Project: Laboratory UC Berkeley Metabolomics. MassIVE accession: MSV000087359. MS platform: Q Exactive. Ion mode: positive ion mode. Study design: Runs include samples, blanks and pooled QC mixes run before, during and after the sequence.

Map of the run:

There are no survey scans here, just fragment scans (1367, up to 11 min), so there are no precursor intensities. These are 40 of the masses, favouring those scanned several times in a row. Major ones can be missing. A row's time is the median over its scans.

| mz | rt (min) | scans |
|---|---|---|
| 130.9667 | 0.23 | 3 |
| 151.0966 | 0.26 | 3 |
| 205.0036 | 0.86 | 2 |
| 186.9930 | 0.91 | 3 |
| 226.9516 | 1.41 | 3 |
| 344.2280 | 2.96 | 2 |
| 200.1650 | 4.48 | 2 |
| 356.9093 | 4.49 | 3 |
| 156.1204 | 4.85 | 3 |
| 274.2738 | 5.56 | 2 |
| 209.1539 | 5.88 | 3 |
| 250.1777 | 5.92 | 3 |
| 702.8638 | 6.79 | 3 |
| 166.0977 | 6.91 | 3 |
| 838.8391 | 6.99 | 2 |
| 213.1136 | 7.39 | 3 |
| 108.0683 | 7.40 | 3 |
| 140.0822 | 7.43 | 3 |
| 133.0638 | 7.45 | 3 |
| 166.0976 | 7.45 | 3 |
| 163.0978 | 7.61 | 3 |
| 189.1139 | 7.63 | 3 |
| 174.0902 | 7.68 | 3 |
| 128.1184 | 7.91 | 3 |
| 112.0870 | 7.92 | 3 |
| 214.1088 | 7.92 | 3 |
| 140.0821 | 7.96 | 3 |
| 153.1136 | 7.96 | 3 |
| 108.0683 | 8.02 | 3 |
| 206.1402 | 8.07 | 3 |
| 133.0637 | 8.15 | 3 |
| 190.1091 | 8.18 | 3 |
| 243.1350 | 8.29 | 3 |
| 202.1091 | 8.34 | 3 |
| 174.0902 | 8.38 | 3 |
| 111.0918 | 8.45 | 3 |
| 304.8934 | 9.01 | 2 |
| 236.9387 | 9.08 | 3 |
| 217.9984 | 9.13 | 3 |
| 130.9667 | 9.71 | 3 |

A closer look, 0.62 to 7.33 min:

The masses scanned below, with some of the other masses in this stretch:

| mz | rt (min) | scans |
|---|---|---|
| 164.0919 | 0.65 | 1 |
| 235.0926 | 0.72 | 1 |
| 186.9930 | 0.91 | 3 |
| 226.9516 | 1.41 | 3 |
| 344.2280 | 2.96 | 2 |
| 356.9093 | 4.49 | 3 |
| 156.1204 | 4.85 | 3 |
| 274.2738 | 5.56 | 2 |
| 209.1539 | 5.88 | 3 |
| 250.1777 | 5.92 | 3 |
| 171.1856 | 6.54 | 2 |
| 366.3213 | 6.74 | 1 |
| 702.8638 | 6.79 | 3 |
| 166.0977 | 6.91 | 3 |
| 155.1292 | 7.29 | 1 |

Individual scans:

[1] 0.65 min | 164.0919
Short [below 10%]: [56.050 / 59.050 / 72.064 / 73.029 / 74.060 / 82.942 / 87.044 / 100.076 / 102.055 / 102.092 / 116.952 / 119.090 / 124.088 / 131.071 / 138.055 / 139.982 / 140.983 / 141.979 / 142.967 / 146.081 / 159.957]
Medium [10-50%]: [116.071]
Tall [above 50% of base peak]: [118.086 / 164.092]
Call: Likely formula C6H13NO4 ([M+H]+, ion C6H14NO4+). Likely class: Carboxylic acids and derivatives.
Candidates for C6H13NO4 [M+H]+, with the chance of each: 0.28 Bicine, O=C(O)CN(CCO)CCO | 0.15 2-[[(2S)-1,1-dihydroxypropan-2-yl]amino]propanoic acid, CC(NC(C)C(O)O)C(=O)O | 0.11 CC(CO)NC(CO)C(=O)O | 0.46 not listed
Peaks: 56.050: C3H6N+ | 59.050: C3H7O+ | 73.029: C3H5O2+ | 74.060: C3H8NO+ | 87.044: C4H7O2+ | 100.076: C5H10NO+ | 116.071: C5H10NO2+ | 118.086: C5H12NO2+ | 146.081: C6H12NO3+ | 164.092: C6H14NO4+ precursor

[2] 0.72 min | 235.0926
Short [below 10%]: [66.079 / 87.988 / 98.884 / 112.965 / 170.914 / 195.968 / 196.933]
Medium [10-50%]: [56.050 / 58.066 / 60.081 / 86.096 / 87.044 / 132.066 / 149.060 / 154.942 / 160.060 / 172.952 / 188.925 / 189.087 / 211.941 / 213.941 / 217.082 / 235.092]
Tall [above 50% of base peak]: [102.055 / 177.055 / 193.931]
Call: Likely formula C8H14N2O6 ([M+H]+, ion C8H15N2O6+). Likely class: Carboxylic acids and derivatives.
Candidates for C8H14N2O6 [M+H]+, with the chance of each: 0.43 Ethylenediaminetriacetic acid, O=C(O)CNCCN(CC(=O)O)CC(=O)O | 0.57 not listed
Peaks: 56.050: C3H6N+ | 58.066: C3H8N+ | 60.081: C3H10N+ | 86.096: C5H12N+ | 87.044: C4H7O2+ | 102.055: C4H8NO2+ | 132.066: C5H10NO3+ | 160.060: C6H10NO4+ | 189.087: C7H13N2O4+ | 217.082: C8H13N2O5+ | 235.092: C8H15N2O6+ precursor

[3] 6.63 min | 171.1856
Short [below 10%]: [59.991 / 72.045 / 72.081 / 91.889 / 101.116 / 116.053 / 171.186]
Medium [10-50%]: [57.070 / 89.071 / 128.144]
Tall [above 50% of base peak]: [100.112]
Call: Likely formula C10H22N2 ([M+H]+, ion C10H23N2+).
Peaks: 57.070: C4H9+ | 100.112: C6H14N+ | 128.144: C8H18N+ | 171.186: C10H23N2+ precursor

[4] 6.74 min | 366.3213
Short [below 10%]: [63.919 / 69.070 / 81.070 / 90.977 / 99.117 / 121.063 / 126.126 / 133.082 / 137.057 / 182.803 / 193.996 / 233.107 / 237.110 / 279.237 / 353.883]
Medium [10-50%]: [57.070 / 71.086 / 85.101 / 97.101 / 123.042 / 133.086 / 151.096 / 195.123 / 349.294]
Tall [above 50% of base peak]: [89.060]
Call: Likely formula C19H40O5 ([M+NH4]+, ion C19H44NO5+). Likely class: Organooxygen compounds.
Candidates for C19H40O5 [M+NH4]+, with the chance of each: 0.50 2-[2-[2-(2-undecoxyethoxy)ethoxy]ethoxy]ethanol, CCCCCCCCCCCOCCOCCOCCOCCO | 0.04 2-[2-[2-[2-(9-methyldecoxy)ethoxy]ethoxy]ethoxy]ethanol, CC(C)CCCCCCCCOCCOCCOCCOCCO | 0.46 not listed
Peaks: 57.070: C4H9+ | 69.070: C5H9+ | 71.086: C5H11+ | 81.070: C6H9+ | 85.101: C6H13+ | 97.101: C7H13+ | 99.117: C7H15+ | 151.096: C6H15O4+ | 195.123: C8H19O5+ | 349.294: C19H41O5+

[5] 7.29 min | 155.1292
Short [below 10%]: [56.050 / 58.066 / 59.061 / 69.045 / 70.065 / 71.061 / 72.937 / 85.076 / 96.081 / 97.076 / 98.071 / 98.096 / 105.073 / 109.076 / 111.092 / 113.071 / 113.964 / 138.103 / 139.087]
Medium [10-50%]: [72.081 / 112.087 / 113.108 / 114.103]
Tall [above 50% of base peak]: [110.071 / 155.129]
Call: The ion is C7H15N4+.
Peaks: 58.066: C3H8N+ | 69.045: C3H5N2+ | 70.065: C4H8N+ | 72.081: C4H10N+ | 97.076: C5H9N2+ | 98.071: C4H8N3+ | 98.096: C6H12N+ | 109.076: C6H9N2+ | 110.071: C5H8N3+ | 111.092: C6H11N2+ | 112.087: C5H10N3+ | 113.108: C6H13N2+ | 114.103: C5H12N3+ | 138.103: C7H12N3+ | 155.129: C7H15N4+ precursor

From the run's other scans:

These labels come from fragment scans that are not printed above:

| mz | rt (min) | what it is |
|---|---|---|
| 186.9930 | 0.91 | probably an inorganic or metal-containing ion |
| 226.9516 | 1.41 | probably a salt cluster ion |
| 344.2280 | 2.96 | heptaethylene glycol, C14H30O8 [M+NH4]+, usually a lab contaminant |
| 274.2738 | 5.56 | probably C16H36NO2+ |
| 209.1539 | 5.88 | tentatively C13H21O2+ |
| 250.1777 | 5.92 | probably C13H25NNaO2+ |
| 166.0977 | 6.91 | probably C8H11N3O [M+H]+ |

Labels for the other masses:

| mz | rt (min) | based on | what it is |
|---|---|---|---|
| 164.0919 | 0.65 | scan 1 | probably C6H13NO4 [M+H]+ |
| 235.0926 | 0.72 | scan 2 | probably C8H14N2O6 [M+H]+ |
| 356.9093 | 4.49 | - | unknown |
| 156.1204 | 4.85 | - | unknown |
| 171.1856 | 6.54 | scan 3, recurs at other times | probably C10H22N2 [M+H]+ (perhaps background, or a peak's tail) |
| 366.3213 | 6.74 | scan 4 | probably C19H40O5 [M+NH4]+ |
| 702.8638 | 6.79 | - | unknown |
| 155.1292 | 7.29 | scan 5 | C7H15N4+ |